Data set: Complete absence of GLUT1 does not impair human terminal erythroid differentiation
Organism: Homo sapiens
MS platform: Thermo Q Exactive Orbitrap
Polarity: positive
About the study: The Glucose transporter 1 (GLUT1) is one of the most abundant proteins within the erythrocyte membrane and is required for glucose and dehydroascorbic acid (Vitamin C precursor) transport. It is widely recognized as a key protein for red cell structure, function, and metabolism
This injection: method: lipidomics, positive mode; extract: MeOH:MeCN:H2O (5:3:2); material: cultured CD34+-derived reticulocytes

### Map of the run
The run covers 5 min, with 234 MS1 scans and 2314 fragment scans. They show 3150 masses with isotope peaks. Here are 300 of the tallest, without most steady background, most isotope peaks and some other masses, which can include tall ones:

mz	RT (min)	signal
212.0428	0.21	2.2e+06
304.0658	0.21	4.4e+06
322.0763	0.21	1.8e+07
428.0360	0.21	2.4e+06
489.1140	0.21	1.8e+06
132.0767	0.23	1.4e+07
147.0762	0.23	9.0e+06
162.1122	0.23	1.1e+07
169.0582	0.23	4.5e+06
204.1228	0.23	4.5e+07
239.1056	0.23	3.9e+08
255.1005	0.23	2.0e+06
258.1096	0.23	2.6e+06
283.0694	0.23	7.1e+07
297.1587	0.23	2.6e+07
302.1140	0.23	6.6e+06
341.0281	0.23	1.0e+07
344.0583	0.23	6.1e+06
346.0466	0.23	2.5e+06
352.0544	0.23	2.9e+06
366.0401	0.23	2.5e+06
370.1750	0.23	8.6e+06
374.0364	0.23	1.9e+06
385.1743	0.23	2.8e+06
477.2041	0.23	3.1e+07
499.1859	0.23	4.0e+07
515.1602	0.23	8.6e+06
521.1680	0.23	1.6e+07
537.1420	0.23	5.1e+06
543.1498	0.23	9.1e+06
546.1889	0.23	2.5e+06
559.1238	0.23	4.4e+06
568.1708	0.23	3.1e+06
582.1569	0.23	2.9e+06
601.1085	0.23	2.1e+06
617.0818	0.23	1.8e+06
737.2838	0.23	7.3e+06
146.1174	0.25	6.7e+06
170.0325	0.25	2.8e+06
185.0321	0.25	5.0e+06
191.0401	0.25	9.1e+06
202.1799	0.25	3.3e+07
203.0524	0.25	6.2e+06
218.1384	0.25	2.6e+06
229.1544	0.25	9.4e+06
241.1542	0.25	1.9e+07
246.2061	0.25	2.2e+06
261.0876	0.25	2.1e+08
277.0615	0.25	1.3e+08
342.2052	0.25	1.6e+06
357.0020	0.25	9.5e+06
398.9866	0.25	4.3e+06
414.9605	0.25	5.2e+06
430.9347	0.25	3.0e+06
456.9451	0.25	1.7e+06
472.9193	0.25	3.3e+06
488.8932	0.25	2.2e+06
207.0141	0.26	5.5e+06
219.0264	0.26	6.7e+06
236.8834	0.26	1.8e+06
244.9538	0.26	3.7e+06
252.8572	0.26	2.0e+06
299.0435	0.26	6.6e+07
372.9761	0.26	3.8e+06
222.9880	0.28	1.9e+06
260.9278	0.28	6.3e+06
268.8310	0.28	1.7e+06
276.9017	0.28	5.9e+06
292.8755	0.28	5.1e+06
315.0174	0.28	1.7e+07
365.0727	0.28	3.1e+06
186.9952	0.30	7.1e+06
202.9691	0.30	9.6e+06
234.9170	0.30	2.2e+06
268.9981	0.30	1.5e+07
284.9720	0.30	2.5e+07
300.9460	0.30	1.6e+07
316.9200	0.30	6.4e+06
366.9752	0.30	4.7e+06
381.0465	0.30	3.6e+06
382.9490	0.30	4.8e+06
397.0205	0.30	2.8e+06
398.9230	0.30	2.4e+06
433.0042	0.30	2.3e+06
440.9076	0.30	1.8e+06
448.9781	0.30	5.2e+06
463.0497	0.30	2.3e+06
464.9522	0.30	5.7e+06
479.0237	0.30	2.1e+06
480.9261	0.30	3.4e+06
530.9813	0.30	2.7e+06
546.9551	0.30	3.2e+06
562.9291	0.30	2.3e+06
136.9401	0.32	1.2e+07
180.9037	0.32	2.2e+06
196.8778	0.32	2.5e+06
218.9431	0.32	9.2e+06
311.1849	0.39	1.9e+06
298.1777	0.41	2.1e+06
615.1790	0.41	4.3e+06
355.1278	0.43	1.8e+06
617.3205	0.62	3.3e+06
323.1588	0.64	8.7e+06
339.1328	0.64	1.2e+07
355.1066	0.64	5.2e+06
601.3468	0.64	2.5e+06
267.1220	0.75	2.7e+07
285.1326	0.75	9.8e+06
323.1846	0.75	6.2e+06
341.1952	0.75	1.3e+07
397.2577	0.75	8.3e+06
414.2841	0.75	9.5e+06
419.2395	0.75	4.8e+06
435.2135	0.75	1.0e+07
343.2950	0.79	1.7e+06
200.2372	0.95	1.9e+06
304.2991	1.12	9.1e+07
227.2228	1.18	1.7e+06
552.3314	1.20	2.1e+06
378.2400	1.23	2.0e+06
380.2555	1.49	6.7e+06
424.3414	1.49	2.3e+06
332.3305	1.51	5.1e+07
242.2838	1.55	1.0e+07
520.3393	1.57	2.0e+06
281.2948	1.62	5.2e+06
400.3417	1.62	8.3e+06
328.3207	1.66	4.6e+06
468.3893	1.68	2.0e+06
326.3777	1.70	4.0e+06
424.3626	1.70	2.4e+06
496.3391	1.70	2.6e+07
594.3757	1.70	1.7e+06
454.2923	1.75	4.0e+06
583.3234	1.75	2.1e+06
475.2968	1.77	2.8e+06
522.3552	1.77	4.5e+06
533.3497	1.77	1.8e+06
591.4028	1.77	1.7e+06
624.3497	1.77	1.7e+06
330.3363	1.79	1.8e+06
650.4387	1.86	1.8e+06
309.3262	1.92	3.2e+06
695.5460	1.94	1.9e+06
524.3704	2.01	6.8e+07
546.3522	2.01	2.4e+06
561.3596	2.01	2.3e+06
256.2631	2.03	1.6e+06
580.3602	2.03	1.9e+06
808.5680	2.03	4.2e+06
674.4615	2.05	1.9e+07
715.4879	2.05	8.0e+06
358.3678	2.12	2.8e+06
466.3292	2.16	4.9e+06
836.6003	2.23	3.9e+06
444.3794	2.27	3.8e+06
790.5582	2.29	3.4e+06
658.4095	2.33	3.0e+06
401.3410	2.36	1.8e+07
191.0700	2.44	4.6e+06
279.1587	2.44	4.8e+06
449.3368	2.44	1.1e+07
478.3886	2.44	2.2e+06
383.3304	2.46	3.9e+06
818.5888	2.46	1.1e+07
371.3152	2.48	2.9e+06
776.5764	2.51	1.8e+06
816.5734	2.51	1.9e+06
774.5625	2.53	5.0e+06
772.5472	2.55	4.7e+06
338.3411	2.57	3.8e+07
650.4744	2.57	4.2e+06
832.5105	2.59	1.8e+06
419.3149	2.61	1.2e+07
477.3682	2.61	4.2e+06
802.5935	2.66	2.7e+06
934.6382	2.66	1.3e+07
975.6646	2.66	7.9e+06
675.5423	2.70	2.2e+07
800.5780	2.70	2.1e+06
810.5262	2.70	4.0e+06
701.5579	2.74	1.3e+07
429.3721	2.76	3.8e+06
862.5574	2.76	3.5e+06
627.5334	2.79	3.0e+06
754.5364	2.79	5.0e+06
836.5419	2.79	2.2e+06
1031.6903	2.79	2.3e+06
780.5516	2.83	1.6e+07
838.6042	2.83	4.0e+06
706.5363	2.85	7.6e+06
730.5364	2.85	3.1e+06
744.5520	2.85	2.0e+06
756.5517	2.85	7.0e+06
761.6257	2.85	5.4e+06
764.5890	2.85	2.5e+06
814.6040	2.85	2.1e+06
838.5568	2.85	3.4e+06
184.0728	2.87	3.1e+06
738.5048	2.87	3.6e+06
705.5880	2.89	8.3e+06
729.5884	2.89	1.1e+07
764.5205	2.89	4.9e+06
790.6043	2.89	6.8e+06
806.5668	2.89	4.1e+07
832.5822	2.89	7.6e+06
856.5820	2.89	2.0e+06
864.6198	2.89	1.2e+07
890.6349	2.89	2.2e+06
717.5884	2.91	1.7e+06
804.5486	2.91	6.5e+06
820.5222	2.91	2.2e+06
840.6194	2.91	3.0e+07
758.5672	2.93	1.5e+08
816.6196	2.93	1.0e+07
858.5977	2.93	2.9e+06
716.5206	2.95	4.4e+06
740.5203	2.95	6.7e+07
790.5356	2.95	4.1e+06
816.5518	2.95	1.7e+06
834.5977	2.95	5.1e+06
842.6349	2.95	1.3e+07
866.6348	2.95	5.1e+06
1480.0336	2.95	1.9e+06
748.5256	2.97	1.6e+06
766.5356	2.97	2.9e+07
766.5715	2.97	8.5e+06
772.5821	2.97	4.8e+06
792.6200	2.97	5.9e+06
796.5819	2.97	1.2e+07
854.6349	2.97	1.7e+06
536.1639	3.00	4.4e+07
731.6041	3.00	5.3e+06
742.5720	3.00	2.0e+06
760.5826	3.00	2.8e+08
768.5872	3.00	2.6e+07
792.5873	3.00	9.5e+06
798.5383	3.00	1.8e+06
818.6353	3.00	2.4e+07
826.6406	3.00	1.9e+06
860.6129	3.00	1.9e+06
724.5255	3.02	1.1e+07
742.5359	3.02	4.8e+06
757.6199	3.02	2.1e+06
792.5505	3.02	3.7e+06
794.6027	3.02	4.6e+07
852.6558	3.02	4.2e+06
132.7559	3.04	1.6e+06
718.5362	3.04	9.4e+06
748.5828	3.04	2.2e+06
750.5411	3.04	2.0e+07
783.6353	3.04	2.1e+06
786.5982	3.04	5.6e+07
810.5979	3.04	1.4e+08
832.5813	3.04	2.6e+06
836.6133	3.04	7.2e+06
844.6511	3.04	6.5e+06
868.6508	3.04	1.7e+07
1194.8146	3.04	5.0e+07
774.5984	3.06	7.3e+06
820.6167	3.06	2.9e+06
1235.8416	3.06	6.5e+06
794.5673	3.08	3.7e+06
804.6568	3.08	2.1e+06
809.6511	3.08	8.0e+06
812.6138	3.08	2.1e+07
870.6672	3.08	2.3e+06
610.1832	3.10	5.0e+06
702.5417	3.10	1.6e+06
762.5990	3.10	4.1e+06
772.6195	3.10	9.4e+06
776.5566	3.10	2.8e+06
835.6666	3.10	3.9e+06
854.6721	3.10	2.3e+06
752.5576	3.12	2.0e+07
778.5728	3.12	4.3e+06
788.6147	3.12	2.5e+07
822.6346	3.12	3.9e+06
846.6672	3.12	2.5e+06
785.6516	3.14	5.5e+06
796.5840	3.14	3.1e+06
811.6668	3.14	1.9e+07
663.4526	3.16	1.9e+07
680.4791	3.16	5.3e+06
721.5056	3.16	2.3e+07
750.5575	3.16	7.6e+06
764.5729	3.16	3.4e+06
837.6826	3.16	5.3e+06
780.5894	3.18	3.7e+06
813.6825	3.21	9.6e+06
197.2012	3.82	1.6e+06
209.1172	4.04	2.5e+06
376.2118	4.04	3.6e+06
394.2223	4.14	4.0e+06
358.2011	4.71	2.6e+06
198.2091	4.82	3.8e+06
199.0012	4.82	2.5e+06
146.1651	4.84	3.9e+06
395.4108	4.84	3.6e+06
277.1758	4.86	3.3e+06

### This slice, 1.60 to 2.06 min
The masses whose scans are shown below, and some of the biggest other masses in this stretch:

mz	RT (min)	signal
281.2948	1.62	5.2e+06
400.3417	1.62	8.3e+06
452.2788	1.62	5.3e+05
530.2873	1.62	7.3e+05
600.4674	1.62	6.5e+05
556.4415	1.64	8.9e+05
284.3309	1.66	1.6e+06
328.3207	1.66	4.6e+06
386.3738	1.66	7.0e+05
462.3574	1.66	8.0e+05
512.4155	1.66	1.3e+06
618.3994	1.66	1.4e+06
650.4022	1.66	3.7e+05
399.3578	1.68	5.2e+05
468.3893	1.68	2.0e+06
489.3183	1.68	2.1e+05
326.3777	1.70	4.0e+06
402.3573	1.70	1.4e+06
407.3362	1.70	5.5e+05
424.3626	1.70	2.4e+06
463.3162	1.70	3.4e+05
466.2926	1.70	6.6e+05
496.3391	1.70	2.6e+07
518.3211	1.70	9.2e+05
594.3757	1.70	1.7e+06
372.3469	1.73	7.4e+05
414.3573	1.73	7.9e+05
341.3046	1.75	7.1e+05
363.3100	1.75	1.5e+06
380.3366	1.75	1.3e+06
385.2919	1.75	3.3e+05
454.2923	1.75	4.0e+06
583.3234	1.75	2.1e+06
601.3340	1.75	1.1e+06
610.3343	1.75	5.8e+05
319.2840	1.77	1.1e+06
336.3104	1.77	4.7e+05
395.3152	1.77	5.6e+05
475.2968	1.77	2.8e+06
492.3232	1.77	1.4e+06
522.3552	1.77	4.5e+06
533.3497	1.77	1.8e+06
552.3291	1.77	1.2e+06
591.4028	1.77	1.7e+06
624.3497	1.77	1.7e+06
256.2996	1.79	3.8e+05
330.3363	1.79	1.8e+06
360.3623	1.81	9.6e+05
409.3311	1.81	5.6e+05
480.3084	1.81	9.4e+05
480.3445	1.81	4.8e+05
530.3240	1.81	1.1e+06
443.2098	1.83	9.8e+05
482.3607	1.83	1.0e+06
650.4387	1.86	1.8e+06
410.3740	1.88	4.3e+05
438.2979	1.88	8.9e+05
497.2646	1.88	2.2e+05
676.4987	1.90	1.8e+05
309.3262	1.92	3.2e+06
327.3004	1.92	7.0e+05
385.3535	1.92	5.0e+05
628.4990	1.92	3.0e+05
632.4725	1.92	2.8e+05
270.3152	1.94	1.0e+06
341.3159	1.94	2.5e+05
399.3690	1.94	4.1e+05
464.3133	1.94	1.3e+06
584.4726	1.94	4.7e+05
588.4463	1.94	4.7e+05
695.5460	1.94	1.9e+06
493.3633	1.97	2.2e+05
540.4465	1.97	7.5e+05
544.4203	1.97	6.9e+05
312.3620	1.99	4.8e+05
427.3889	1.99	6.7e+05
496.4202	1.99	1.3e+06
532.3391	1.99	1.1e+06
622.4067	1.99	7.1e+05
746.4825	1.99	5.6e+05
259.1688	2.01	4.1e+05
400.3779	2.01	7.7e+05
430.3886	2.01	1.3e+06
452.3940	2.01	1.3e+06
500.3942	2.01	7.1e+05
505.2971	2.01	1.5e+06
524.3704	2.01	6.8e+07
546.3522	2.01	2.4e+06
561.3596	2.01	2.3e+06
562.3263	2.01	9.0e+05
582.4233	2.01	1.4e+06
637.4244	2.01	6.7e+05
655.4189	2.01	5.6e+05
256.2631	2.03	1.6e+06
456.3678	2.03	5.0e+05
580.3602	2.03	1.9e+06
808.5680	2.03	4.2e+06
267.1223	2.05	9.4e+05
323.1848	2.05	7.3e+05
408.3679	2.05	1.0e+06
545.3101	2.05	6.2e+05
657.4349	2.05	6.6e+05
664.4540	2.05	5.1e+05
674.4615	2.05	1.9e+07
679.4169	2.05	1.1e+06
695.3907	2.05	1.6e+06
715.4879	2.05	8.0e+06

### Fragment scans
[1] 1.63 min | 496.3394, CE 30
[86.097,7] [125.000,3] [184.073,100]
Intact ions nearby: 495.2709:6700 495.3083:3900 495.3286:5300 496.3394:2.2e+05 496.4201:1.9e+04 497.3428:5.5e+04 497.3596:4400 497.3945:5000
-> Ion formula C24H51NO7P+; adduct and structure open. Likely class: Glycerophospholipids.
Assigned peaks: 86.097: C5H12N+ | 184.073: C5H15NO4P+

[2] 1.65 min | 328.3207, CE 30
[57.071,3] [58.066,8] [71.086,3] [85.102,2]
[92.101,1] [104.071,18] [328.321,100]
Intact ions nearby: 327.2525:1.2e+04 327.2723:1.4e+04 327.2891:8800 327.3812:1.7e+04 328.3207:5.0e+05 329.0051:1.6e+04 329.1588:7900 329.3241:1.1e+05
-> Ion formula C20H42NO2+; adduct and structure open. Likely class: Carboxylic acids and derivatives.
Assigned peaks: 57.071: C4H9+ | 58.066: C3H8N+ | 71.086: C5H11+ | 85.102: C6H13+ | 104.071: C4H10NO2+ | 328.321: precursor

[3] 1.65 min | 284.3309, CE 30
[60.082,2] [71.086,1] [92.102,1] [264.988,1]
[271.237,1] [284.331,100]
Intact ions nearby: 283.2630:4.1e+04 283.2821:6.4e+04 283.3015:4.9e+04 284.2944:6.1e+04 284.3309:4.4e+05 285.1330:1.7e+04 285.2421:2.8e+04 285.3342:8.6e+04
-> Ion formula C19H42N+; adduct and structure open. Likely class: Organonitrogen compounds.
Assigned peaks: 60.082: C3H10N+ | 71.086: C5H11+ | 284.331: precursor

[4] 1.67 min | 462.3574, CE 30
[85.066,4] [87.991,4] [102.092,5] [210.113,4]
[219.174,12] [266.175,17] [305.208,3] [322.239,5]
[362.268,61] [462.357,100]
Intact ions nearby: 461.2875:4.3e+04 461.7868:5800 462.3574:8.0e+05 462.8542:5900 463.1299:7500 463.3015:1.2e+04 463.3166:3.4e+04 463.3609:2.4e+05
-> Ion formula C28H48NO4+; adduct and structure open.
Assigned peaks: 85.066: C5H9O+ | 102.092: C5H12NO+ | 210.113: C11H16NO3+ | 219.174: C15H23O+ | 266.175: C15H24NO3+ | 322.239: C19H32NO3+ | 362.268: C22H36NO3+ | 462.357: precursor

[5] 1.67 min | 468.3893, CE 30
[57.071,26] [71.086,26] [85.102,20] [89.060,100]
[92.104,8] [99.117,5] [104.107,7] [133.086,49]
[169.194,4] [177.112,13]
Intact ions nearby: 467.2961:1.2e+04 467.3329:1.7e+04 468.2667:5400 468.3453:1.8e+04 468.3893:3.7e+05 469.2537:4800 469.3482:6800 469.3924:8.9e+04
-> [M+NH4]+ of C24H50O7; a weak lead is Hexaethylene glycol monododecyl ether, CCCCCCCCCCCCOCCOCCOCCOCCOCCOCCO or something close to it.
Candidates for C24H50O7 [M+NH4]+, with the chance of each: Hexaethylene glycol monododecyl ether, CCCCCCCCCCCCOCCOCCOCCOCCOCCOCCO, p=37% | something else, p=63%
Assigned peaks: 57.071: C4H9+ | 71.086: C5H11+ | 85.102: C6H13+ | 99.117: C7H15+

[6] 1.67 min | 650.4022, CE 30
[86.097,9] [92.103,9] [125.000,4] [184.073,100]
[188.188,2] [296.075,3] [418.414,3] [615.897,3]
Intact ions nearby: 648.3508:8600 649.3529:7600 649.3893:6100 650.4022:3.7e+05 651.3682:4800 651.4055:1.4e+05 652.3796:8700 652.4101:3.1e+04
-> Lipid PC 24:2;O2 (C32H61NO10P, [M]+); chains and positions are not fixed.
Assigned peaks: 86.097: C5H12N+ | 184.073: C5H15NO4P+

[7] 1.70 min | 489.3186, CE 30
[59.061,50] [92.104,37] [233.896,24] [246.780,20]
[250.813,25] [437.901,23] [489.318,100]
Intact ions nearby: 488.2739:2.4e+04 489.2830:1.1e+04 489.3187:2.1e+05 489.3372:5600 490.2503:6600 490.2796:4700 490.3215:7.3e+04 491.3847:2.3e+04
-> Elutes with scan 5, and the two masses fit one molecule, C24H50O7, as [M+NH4]+ there and [M+K]+ here. So this ion is probably C24H50KO7+.

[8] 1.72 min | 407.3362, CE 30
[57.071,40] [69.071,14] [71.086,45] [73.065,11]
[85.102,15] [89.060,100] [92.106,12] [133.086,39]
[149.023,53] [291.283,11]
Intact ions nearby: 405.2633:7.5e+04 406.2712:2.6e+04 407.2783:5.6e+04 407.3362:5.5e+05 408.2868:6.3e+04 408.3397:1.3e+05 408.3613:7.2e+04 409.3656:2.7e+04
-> [M+H]+ of C22H46O6; probably Laureth-5, CCCCCCCCCCCCOCCOCCOCCOCCOCCO or a near isomer. Likely class: Organooxygen compounds.
Assigned peaks: 57.071: C4H9+ | 69.071: C5H9+ | 71.086: C5H11+ | 73.065: C4H9O+ | 85.102: C6H13+

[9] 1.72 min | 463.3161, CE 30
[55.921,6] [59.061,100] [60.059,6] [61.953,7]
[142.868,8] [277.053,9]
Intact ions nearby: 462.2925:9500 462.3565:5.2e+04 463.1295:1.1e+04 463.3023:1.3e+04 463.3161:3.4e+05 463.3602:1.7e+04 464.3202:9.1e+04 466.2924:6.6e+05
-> Fragments with one fitting formula: 59.061 C2H7N2+. Tentative formulas, best first: C26H43N2O5+, score 0.17.

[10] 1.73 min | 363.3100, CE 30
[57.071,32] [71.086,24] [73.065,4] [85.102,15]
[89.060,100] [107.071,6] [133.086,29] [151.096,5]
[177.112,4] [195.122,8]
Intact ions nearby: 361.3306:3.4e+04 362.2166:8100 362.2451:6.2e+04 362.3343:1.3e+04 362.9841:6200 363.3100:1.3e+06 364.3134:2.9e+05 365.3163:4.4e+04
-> C20H42O5, seen as [M+H]+. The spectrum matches 3,6,9,12-Tetraoxatetracosan-1-ol, CCCCCCCCCCCCOCCOCCOCCOCCO (MSI level 2). The spectrum does not place double bonds or branches.
Assigned peaks: 57.071: C4H9+ | 71.086: C5H11+ | 73.065: C4H9O+ | 85.102: C6H13+ | 107.071: C4H11O3+ | 151.096: C6H15O4+

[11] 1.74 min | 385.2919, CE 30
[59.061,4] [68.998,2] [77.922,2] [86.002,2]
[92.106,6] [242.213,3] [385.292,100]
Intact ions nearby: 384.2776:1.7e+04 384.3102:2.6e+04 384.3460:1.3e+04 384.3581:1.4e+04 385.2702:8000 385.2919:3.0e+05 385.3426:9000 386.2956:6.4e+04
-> Appears at about the same time as scan 10, and the two masses fit one molecule, C20H42O5, as [M+H]+ there and [M+Na]+ here. That would make the ion C20H42NaO5+.

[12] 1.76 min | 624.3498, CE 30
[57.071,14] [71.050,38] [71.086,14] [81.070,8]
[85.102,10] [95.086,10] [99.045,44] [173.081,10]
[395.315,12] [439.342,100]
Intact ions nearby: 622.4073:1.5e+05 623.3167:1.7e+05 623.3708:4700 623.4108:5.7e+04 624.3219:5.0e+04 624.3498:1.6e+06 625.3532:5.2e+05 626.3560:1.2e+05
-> Ion formula C29H55NO11P+; adduct and structure open. Likely class: Glycerophospholipids.
Assigned peaks: 57.071: C4H9+ | 71.050: C4H7O+ | 71.086: C5H11+ | 81.070: C6H9+ | 85.102: C6H13+ | 95.086: C7H11+ | 99.045: C5H7O2+ | 173.081: C8H13O4+ | 439.342: C26H47O5+

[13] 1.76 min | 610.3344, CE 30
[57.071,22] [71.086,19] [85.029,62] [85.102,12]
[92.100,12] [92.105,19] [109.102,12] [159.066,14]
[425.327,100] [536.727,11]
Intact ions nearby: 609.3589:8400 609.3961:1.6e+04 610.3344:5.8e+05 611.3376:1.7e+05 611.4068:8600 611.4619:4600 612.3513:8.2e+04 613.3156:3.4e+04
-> Ion formula C28H53NO11P+; adduct and structure open. Likely class: Glycerophospholipids.
Assigned peaks: 57.071: C4H9+ | 71.086: C5H11+ | 85.029: C4H5O2+ | 85.102: C6H13+ | 109.102: C8H13+ | 159.066: C7H11O4+ | 425.327: C25H45O5+

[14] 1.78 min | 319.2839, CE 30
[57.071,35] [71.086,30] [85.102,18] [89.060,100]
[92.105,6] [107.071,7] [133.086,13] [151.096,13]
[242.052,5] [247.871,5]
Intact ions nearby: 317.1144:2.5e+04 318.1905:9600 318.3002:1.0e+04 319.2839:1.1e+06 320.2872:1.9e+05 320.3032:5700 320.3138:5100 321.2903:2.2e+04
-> Ion C18H39O4+, likely [M+H]+ of C18H38O4; structure open. Likely class: Organooxygen compounds.
Assigned peaks: 57.071: C4H9+ | 71.086: C5H11+ | 85.102: C6H13+ | 107.071: C4H11O3+ | 151.096: C6H15O4+

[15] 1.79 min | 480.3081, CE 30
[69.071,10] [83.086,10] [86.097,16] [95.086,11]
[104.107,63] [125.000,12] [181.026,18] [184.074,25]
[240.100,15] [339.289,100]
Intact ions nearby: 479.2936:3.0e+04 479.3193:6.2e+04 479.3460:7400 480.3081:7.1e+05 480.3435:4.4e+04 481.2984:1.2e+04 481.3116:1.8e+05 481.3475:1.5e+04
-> Ion formula C23H47NO7P+; adduct and structure open. Likely class: Glycerophospholipids.
Assigned peaks: 69.071: C5H9+ | 83.086: C6H11+ | 86.097: C5H12N+ | 95.086: C7H11+ | 104.107: C5H14NO+ | 125.000: C2H6O4P+ | 181.026: C5H10O5P+ | 184.074: C5H15NO4P+ | 240.100: C8H19NO5P+ | 339.289: C21H39O3+

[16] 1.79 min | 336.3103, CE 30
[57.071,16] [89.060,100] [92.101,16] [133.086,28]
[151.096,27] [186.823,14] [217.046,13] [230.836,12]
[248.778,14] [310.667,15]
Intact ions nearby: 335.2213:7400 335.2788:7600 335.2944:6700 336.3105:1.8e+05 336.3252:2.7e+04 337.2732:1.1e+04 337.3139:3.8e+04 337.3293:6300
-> Elutes with scan 14, and the two masses fit one molecule, C18H38O4, as [M+H]+ there and [M+NH4]+ here. [M+NH4]+ of C18H38O4; probably Triethylene Glycol Monododecyl Ether, CCCCCCCCCCCCOCCOCCOCCO or a near isomer. Likely class: Organooxygen compounds.
Candidates for C18H38O4 [M+NH4]+, with the chance of each: Triethylene Glycol Monododecyl Ether, CCCCCCCCCCCCOCCOCCOCCO, p=36% | 2-[2-[2-(10-methylundecoxy)ethoxy]ethoxy]ethanol, CC(C)CCCCCCCCCOCCOCCOCCO, p=3% | something else, p=61%
Assigned peaks: 57.071: C4H9+ | 151.096: C6H15O4+

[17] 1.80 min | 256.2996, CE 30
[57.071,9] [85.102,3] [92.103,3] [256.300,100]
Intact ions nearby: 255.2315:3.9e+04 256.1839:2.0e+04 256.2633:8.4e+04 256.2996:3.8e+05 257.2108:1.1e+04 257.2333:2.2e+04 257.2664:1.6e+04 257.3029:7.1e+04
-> Ion formula C17H38N+; adduct and structure open. Likely class: Organonitrogen compounds.
Assigned peaks: 57.071: C4H9+ | 85.102: C6H13+ | 256.300: precursor

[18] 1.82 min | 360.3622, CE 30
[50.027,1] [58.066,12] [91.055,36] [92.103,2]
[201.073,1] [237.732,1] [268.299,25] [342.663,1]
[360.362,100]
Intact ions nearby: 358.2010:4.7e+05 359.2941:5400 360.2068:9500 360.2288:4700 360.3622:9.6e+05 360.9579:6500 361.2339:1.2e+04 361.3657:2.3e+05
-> Fragments with one fitting formula: 91.055 C7H7+, 58.066 C3H8N+. Possible markers: 91.055 (benzyl or tropylium).

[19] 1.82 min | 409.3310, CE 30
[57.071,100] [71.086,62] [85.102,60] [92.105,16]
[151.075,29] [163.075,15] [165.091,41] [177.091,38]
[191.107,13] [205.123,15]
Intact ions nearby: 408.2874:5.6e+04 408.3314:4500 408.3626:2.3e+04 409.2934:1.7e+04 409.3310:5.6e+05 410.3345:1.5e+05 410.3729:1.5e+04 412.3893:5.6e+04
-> Ion C25H45O4+, likely [M+H]+ of C25H44O4; structure open.
Assigned peaks: 57.071: C4H9+ | 71.086: C5H11+ | 85.102: C6H13+ | 151.075: C9H11O2+ | 163.075: C10H11O2+ | 165.091: C10H13O2+ | 177.091: C11H13O2+ | 191.107: C12H15O2+ | 205.123: C13H17O2+

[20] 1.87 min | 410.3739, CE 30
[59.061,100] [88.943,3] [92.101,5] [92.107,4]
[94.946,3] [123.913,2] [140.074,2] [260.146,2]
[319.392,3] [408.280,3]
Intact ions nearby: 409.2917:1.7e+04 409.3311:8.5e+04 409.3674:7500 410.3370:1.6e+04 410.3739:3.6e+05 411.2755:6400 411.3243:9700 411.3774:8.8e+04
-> Fragments with one fitting formula: 59.061 C2H7N2+. Tentative formulas, best first: C24H48N3O2+, score 0.11.

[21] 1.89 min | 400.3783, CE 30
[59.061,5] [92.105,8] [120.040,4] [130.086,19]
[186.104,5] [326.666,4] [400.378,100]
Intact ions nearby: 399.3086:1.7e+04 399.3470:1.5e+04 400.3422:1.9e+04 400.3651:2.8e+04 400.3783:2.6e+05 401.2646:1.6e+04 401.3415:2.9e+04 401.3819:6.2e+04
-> Tentative composition C24H50NO3+.

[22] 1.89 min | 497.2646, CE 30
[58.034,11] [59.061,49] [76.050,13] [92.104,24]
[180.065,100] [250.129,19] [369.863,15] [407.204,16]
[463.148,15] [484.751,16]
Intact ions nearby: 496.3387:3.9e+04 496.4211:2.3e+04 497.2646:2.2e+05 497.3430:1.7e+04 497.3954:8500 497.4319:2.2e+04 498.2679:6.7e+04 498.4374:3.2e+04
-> Fragments with one fitting formula: 59.061 C2H7N2+. Tentative formulas, best first: C28H37N2O6+, score 0.23.

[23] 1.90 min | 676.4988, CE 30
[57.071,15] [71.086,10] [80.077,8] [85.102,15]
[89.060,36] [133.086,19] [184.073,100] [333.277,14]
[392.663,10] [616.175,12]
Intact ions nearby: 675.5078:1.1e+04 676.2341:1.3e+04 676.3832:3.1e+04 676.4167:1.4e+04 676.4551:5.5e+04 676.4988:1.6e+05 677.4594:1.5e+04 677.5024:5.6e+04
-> Fragments with one fitting formula: 89.060 C4H9O2+, 85.102 C6H13+, 71.086 C5H11+, 57.071 C4H9+. Possible markers: 89.060 (polyethylene glycol unit).

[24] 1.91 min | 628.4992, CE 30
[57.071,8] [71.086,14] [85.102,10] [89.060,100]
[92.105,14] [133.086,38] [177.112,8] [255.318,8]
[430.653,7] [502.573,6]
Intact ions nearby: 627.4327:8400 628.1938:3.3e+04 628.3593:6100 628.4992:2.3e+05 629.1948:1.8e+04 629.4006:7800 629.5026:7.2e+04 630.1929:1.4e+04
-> [M+NH4]+ of C32H66O10; a weak lead is CCCCCCCCCCCCCCOCCOCCOCCOCCOCCOCCOCCOCCOCCO or something close to it.
Assigned peaks: 57.071: C4H9+ | 71.086: C5H11+ | 85.102: C6H13+ | 89.060: C4H9O2+ | 133.086: C6H13O3+ | 177.112: C8H17O4+

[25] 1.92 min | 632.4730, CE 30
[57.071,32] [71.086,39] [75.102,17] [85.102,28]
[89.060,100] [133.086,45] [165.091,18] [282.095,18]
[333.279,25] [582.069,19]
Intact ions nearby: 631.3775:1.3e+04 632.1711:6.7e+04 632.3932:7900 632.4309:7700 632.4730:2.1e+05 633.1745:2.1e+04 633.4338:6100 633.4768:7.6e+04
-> Ion C34H66NO9+, likely [M+NH4]+ of C34H62O9; structure open.
Assigned peaks: 57.071: C4H9+ | 71.086: C5H11+ | 85.102: C6H13+ | 165.091: C10H13O2+ | 333.279: C22H37O2+

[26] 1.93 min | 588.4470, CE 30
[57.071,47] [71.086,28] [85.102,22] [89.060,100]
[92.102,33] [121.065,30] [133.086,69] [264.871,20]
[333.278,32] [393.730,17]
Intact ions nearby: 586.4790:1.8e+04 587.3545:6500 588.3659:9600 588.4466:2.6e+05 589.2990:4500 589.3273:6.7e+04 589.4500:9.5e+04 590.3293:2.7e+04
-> [M+NH4]+ of C32H58O8; a weak lead is CCCCCCCCCCCCc1ccc(OCCOCCOCCOCCOCCOCCOCCO)cc1 or something close to it.
Candidates for C32H58O8 [M+NH4]+, with the chance of each: CCCCCCCCCCCCc1ccc(OCCOCCOCCOCCOCCOCCOCCO)cc1, p=9% | CCCCCCCCCCC(C)c1ccc(OCCOCCOCCOCCOCCOCCOCCO)cc1 (in silico), p=3% | something else, p=88%
Assigned peaks: 57.071: C4H9+ | 71.086: C5H11+ | 85.102: C6H13+ | 121.065: C8H9O+

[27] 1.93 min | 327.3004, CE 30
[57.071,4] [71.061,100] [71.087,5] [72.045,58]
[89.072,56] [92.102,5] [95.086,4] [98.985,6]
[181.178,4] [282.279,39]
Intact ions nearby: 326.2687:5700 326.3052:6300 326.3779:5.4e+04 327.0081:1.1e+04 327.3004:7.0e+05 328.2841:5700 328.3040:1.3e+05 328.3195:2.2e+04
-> Ion C19H39N2O2+, likely [M+H]+ of C19H38N2O2; structure open.
Candidates for C19H38N2O2 [M+H]+, with the chance of each: CCCCCCCCCCCCCCCC(=O)NCCNC=O (in silico), p=7% | N-(3-amino-3-oxopropyl)hexadecanamide, CCCCCCCCCCCCCCCC(=O)NCCC(N)=O, p=4% | something else, p=89%
Assigned peaks: 57.071: C4H9+ | 71.061: C3H7N2+ | 71.087: C5H11+ | 72.045: C3H6NO+ | 89.072: C3H9N2O+ | 95.086: C7H11+ | 282.279: C18H36NO+ (loss of CH3NO)

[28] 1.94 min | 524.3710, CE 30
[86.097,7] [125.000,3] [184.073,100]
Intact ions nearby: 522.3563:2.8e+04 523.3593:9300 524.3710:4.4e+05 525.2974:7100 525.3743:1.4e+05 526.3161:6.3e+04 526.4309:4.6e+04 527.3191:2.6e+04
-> Ion formula C26H55NO7P+; adduct and structure open. Likely class: Glycerophospholipids.
Assigned peaks: 86.097: C5H12N+ | 184.073: C5H15NO4P+

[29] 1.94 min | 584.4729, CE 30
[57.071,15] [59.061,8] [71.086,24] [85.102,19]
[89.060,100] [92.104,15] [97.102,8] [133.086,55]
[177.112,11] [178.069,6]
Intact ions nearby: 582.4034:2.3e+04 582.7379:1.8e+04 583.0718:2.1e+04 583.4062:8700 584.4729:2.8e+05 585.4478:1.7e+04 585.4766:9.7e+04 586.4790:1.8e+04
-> [M+NH4]+ of C30H62O9; a weak lead is CCCCCCCCCCCCCCOCCOCCOCCOCCOCCOCCOCCOCCO or something close to it. Likely class: Organooxygen compounds.
Assigned peaks: 57.071: C4H9+ | 71.086: C5H11+ | 85.102: C6H13+ | 89.060: C4H9O2+ | 97.102: C7H13+ | 133.086: C6H13O3+ | 177.112: C8H17O4+

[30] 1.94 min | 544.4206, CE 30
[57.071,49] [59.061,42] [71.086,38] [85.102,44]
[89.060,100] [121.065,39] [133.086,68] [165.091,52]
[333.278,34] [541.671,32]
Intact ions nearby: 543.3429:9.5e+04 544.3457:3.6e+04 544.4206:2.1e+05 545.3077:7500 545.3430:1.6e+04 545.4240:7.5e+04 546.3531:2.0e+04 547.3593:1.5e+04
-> Tentative composition C30H58NO7+.
Assigned peaks: 57.071: C4H9+ | 71.086: C5H11+ | 85.102: C6H13+ | 121.065: C8H9O+ | 165.091: C10H13O2+

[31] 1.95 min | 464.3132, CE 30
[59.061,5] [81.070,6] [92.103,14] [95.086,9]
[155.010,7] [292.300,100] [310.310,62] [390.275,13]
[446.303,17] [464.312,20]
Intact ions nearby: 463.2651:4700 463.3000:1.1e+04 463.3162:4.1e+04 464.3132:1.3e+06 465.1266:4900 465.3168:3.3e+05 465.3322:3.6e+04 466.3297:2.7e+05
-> [M+H]+ of C23H46NO6P. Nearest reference: LPE O-18:2; the fit is partial. The chain is known only by its carbons and double bonds.
Assigned peaks: 81.070: C6H9+ | 95.086: C7H11+ | 155.010: C3H8O5P+ | 292.300: C20H38N+ | 310.310: C20H40NO+ | 464.312: precursor

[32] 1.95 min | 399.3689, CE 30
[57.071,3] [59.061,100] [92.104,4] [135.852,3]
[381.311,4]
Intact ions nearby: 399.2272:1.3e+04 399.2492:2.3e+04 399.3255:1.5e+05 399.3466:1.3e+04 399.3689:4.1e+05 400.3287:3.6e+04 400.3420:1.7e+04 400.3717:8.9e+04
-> Fragments with one fitting formula: 59.061 C2H7N2+. Tentative formulas, best first: C22H47N4O2+, score 0.46.

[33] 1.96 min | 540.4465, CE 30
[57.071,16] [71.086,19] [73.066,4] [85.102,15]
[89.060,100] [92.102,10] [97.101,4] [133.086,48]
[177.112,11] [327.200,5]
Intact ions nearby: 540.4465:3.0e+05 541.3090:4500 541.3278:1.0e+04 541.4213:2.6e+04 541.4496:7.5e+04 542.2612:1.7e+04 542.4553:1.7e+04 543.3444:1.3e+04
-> [M+NH4]+ of C28H58O8; a weak lead is CCCCCCCCCCCCCCOCCOCCOCCOCCOCCOCCOCCO or something close to it.
Assigned peaks: 57.071: C4H9+ | 71.086: C5H11+ | 73.066: C4H9O+ | 85.102: C6H13+ | 97.101: C7H13+

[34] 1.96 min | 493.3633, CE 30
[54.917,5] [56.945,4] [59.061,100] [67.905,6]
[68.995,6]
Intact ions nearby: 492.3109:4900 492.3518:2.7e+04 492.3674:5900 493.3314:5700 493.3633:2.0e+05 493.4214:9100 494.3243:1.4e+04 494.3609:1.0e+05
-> Fragments with one fitting formula: 59.061 C2H7N2+. Tentative formulas, best first: C28H49N2O5+, score 0.19.

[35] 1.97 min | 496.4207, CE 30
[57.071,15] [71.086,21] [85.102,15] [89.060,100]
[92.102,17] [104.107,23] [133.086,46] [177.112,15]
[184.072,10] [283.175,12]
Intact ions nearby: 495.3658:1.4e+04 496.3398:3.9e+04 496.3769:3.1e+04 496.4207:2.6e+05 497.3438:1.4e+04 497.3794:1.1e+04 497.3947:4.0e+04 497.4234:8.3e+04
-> Ion formula C26H58NO7+; adduct and structure open. Likely class: Organooxygen compounds.
Assigned peaks: 57.071: C4H9+ | 71.086: C5H11+ | 85.102: C6H13+ | 283.175: C12H27O7+

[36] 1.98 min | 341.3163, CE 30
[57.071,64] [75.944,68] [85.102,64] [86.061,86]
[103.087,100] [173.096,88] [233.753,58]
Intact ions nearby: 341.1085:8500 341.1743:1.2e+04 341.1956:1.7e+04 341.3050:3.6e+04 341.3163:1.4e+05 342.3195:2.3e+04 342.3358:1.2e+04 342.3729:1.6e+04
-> Tentative composition C20H41N2O2+.
Assigned peaks: 57.071: C4H9+ | 85.102: C6H13+ | 86.061: C4H8NO+ | 103.087: C4H11N2O+

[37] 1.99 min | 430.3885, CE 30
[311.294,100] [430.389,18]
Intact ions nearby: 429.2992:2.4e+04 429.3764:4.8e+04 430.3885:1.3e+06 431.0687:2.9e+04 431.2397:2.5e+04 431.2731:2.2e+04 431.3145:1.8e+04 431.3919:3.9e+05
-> Tentative composition C25H52NO4+.
Assigned peaks: 311.294: C20H39O2+ | 430.389: precursor

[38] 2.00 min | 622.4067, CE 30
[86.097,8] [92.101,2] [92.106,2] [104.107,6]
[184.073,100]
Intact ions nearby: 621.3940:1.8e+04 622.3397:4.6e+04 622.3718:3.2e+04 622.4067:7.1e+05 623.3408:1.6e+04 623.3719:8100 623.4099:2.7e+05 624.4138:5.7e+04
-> Ion C31H61NO9P+, likely [M]+ of C31H61NO9P; structure open. Likely class: Glycerophospholipids.
Assigned peaks: 86.097: C5H12N+ | 104.107: C5H14NO+ | 184.073: C5H15NO4P+

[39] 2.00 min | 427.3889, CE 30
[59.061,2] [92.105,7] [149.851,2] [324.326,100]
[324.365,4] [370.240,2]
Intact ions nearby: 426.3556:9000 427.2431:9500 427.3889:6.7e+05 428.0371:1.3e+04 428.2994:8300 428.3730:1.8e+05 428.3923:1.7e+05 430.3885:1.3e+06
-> Ion formula C25H51N2O3+; adduct and structure open.
Candidates for C25H50N2O3 [M+H]+, with the chance of each: carboxymethyl-dimethyl-[3-(octadecanoylamino)propyl]azanium, CCCCCCCCCCCCCCCCCC(=O)NCCC[N+](C)(C)CC(=O)[O-], p=12% | something else, p=88%
Assigned peaks: 324.326: C21H42NO+

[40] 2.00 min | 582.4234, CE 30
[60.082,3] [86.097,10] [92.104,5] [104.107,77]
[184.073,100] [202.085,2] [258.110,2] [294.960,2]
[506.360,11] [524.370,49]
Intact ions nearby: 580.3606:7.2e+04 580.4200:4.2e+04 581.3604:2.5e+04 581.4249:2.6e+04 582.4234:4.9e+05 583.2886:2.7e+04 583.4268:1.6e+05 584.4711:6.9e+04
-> Fragments with one fitting formula: 104.107 C5H14NO+, 86.097 C5H12N+. Possible markers: 104.107 (choline).

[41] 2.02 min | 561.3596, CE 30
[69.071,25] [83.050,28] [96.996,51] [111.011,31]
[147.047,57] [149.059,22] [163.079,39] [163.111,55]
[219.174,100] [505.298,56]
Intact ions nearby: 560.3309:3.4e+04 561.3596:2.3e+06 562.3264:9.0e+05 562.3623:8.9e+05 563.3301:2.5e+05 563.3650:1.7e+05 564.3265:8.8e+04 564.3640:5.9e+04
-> Losses from the precursor: C4H8 to 505.298. Fragments with one fitting formula: 83.050 C5H7O+, 69.071 C5H9+.

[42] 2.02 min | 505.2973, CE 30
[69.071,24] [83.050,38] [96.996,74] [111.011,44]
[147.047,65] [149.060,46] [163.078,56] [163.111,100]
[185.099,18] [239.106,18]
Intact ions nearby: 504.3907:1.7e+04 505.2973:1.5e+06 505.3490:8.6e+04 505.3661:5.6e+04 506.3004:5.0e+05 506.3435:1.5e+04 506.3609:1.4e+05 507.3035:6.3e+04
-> Fragments with one fitting formula: 83.050 C5H7O+, 69.071 C5H9+.

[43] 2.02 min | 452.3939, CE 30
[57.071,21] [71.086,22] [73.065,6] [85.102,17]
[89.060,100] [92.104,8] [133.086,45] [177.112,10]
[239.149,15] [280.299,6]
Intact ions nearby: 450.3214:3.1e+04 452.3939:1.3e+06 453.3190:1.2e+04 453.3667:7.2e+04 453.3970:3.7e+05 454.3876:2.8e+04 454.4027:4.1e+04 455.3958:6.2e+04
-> [M+NH4]+ of C24H50O6; a weak lead is CCCCCCCCCCCCCCOCCOCCOCCOCCOCCO or something close to it. Likely class: Organooxygen compounds.
Assigned peaks: 57.071: C4H9+ | 71.086: C5H11+ | 73.065: C4H9O+ | 85.102: C6H13+ | 239.149: C10H23O6+

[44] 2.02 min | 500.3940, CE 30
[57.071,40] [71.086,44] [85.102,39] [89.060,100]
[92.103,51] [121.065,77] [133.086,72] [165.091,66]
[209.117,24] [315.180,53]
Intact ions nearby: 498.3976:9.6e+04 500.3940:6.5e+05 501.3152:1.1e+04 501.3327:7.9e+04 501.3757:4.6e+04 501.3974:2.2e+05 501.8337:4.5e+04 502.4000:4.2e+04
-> [M+NH4]+ of C28H50O6; a weak lead is CCCCCCCCCCCCc1ccc(OCCOCCOCCOCCOCCO)cc1 or something close to it. Likely class: Benzene and substituted derivatives.
Candidates for C28H50O6 [M+NH4]+, with the chance of each: CCCCCCCCCCCCc1ccc(OCCOCCOCCOCCOCCO)cc1, p=17% | CCCCCCCCCC(C)(C)c1ccc(OCCOCCOCCOCCOCCO)cc1 (in silico), p=5% | something else, p=78%
Assigned peaks: 57.071: C4H9+ | 71.086: C5H11+ | 85.102: C6H13+ | 121.065: C8H9O+ | 165.091: C10H13O2+ | 209.117: C12H17O3+

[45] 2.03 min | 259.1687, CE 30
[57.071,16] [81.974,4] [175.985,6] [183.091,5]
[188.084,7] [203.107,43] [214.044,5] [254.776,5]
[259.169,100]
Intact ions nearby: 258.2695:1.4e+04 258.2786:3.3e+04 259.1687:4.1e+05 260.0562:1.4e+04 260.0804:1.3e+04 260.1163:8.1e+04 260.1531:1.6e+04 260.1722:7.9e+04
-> Ion formula C17H23O2+; adduct and structure open. A better scan would help confirm this.
Assigned peaks: 57.071: C4H9+ | 188.084: C12H12O2+• | 203.107: C13H15O2+ (loss of C4H8) | 259.169: precursor

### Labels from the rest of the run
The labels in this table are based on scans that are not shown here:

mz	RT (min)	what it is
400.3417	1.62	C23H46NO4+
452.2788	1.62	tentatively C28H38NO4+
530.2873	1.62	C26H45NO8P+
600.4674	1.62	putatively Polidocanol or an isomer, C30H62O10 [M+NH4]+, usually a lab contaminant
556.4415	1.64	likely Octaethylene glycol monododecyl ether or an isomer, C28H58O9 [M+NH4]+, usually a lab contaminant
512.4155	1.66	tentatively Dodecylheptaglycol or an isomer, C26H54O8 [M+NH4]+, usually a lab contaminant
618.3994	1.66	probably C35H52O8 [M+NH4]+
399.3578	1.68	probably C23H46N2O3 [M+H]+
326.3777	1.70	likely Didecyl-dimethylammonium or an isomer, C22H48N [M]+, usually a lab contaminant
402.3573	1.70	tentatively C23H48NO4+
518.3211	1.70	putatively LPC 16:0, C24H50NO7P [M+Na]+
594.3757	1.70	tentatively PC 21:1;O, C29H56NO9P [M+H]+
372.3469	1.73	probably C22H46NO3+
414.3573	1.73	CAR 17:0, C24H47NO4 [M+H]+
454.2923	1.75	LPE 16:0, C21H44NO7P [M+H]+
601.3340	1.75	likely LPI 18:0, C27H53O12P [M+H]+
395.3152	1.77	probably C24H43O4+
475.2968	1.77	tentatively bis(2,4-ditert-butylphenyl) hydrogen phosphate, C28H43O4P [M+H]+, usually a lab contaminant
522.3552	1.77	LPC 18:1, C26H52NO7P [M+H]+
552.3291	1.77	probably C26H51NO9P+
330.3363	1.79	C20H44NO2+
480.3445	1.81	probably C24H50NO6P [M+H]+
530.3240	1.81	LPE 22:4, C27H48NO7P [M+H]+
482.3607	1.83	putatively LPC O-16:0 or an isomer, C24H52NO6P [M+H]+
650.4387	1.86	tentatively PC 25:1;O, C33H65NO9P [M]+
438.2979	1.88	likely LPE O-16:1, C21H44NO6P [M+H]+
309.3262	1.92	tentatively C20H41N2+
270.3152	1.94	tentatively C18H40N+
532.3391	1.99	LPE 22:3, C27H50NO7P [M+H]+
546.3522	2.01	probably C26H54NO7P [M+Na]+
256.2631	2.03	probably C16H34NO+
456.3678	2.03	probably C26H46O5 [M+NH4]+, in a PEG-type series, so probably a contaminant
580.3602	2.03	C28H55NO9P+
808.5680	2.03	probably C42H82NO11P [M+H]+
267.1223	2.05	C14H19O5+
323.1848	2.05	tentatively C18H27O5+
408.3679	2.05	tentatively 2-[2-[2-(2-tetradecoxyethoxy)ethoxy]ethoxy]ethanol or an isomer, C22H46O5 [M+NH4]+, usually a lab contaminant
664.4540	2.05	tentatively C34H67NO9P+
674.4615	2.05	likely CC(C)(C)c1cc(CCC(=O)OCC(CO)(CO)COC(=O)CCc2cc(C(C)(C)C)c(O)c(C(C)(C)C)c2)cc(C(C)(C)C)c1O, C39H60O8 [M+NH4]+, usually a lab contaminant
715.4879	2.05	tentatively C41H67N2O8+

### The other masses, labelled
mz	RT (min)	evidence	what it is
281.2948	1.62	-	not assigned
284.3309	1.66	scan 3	C19H42N+
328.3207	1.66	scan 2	C20H42NO2+
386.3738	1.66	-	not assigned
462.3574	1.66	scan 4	C28H48NO4+
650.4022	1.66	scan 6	PC 24:2;O2, C32H61NO10P [M]+
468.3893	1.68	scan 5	tentatively Hexaethylene glycol monododecyl ether or an isomer, C24H50O7 [M+NH4]+, usually a lab contaminant
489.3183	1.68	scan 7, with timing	probably [M+K]+ of the molecule that gives 468.3893 (tentatively Hexaethylene glycol monododecyl ether or an isomer), usually a lab contaminant
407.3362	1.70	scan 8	likely Laureth-5 or an isomer, C22H46O6 [M+H]+, usually a lab contaminant
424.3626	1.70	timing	probably [M+NH4]+ of the molecule that gives 407.3362 (likely Laureth-5 or an isomer), usually a lab contaminant
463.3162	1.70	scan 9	not assigned
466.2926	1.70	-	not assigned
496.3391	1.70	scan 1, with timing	probably [M+H]+ of the molecule that gives 518.3211 (putatively LPC 16:0)
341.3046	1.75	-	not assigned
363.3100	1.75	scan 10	putatively 3,6,9,12-Tetraoxatetracosan-1-ol or an isomer, C20H42O5 [M+H]+, usually a lab contaminant
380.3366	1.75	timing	probably [M+NH4]+ of the molecule that gives 363.3100 (putatively 3,6,9,12-Tetraoxatetracosan-1-ol or an isomer), usually a lab contaminant
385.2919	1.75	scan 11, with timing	probably [M+Na]+ of the molecule that gives 363.3100 (putatively 3,6,9,12-Tetraoxatetracosan-1-ol or an isomer), usually a lab contaminant
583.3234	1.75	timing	probably [M+H-H2O]+ of the molecule that gives 601.3340 (likely LPI 18:0)
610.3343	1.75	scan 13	C28H53NO11P+
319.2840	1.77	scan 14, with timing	probably [M+H]+ of the molecule that gives 336.3104 (likely Triethylene Glycol Monododecyl Ether or an isomer), usually a lab contaminant
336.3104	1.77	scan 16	likely Triethylene Glycol Monododecyl Ether or an isomer, C18H38O4 [M+NH4]+, usually a lab contaminant
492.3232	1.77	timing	probably [M+NH4]+ of the molecule that gives 475.2968 (C28H43O4P), usually a lab contaminant
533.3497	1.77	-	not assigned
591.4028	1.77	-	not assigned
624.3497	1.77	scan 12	C29H55NO11P+
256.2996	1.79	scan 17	C17H38N+
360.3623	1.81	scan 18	not assigned
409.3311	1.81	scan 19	probably C25H44O4 [M+H]+
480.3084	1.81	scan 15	C23H47NO7P+
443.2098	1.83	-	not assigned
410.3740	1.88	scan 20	not assigned
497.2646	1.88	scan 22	not assigned
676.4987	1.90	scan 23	not assigned
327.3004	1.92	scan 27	probably C19H38N2O2 [M+H]+
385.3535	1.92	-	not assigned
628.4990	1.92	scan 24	tentatively CCCCCCCCCCCCCCOCCOCCOCCOCCOCCOCCOCCOCCOCCO or an isomer, C32H66O10 [M+NH4]+, usually a lab contaminant
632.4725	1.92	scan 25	probably C34H62O9 [M+NH4]+, in a PEG-type series, so probably a contaminant
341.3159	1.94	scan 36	tentatively C20H41N2O2+
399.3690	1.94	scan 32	not assigned
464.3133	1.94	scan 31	tentatively LPE O-18:2 or an isomer, C23H46NO6P [M+H]+
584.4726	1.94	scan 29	tentatively CCCCCCCCCCCCCCOCCOCCOCCOCCOCCOCCOCCOCCO or an isomer, C30H62O9 [M+NH4]+, usually a lab contaminant
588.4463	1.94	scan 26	tentatively CCCCCCCCCCCCc1ccc(OCCOCCOCCOCCOCCOCCOCCO)cc1 or an isomer, C32H58O8 [M+NH4]+, usually a lab contaminant
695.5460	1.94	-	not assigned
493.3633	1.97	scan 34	not assigned
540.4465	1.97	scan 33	tentatively CCCCCCCCCCCCCCOCCOCCOCCOCCOCCOCCOCCO or an isomer, C28H58O8 [M+NH4]+, usually a lab contaminant
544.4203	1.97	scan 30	tentatively C30H58NO7+, in a PEG-type series, so probably a contaminant
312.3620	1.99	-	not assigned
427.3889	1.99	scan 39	C25H51N2O3+
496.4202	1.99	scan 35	C26H58NO7+, in a PEG-type series, so probably a contaminant
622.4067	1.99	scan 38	probably C31H61NO9P [M]+
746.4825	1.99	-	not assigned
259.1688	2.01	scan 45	probably C17H23O2+
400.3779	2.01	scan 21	tentatively C24H50NO3+
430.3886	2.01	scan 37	tentatively C25H52NO4+
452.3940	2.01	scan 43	tentatively CCCCCCCCCCCCCCOCCOCCOCCOCCOCCO or an isomer, C24H50O6 [M+NH4]+, usually a lab contaminant
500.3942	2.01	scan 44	tentatively CCCCCCCCCCCCc1ccc(OCCOCCOCCOCCOCCO)cc1 or an isomer, C28H50O6 [M+NH4]+, usually a lab contaminant
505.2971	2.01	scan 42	not assigned
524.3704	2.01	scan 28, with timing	probably [M+H]+ of the molecule that gives 546.3522 (C26H54NO7P)
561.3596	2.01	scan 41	not assigned
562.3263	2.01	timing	probably [M+K]+ of the molecule that gives 546.3522 (C26H54NO7P)
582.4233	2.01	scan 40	not assigned
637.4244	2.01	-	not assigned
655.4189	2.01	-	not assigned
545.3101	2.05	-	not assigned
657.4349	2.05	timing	probably [M+H]+ of the molecule that gives 674.4615 (C39H60O8), usually a lab contaminant
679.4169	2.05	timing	probably [M+Na]+ of the molecule that gives 674.4615 (C39H60O8), usually a lab contaminant
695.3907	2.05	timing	probably [M+K]+ of the molecule that gives 674.4615 (C39H60O8), usually a lab contaminant

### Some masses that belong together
- At 1.68 min, 2 masses probably come from one molecule, tentatively Hexaethylene glycol monododecyl ether or an isomer (C24H50O7), usually a lab contaminant: 468.3893 [M+NH4]+ and 489.3183 [M+K]+.
- At 1.70 min, 2 masses probably come from one molecule, likely Laureth-5 or an isomer (C22H46O6), usually a lab contaminant: 407.3362 [M+H]+ and 424.3626 [M+NH4]+.
- At 1.70 min, 2 masses probably come from one molecule, putatively LPC 16:0 (C24H50NO7P): 518.3211 [M+Na]+ and 496.3391 [M+H]+.
- At 1.75 min, 3 masses probably come from one molecule, putatively 3,6,9,12-Tetraoxatetracosan-1-ol or an isomer (C20H42O5), usually a lab contaminant: 363.3100 [M+H]+, 385.2919 [M+Na]+ and 380.3366 [M+NH4]+.
- At 1.75 min, 2 masses probably come from one molecule, likely LPI 18:0 (C27H53O12P): 601.3340 [M+H]+ and 583.3234 [M+H-H2O]+.
- At 1.77 min, 2 masses probably come from one molecule, likely Triethylene Glycol Monododecyl Ether or an isomer (C18H38O4), usually a lab contaminant: 336.3104 [M+NH4]+ and 319.2840 [M+H]+.
- At 1.77 min, 2 masses probably come from one molecule, tentatively bis(2,4-ditert-butylphenyl) hydrogen phosphate (C28H43O4P), usually a lab contaminant: 475.2968 [M+H]+ and 492.3232 [M+NH4]+.
- At 2.01 min, 3 masses probably come from one molecule, C26H54NO7P: 546.3522 [M+Na]+, 524.3704 [M+H]+ and 562.3263 [M+K]+.
- At 2.05 min, 4 masses probably come from one molecule, likely CC(C)(C)c1cc(CCC(=O)OCC(CO)(CO)COC(=O)CCc2cc(C(C)(C)C)c(O)c(C(C)(C)C)c2)cc(C(C)(C)C)c1O (C39H60O8), usually a lab contaminant: 674.4615 [M+NH4]+, 657.4349 [M+H]+, 679.4169 [M+Na]+ and 695.3907 [M+K]+.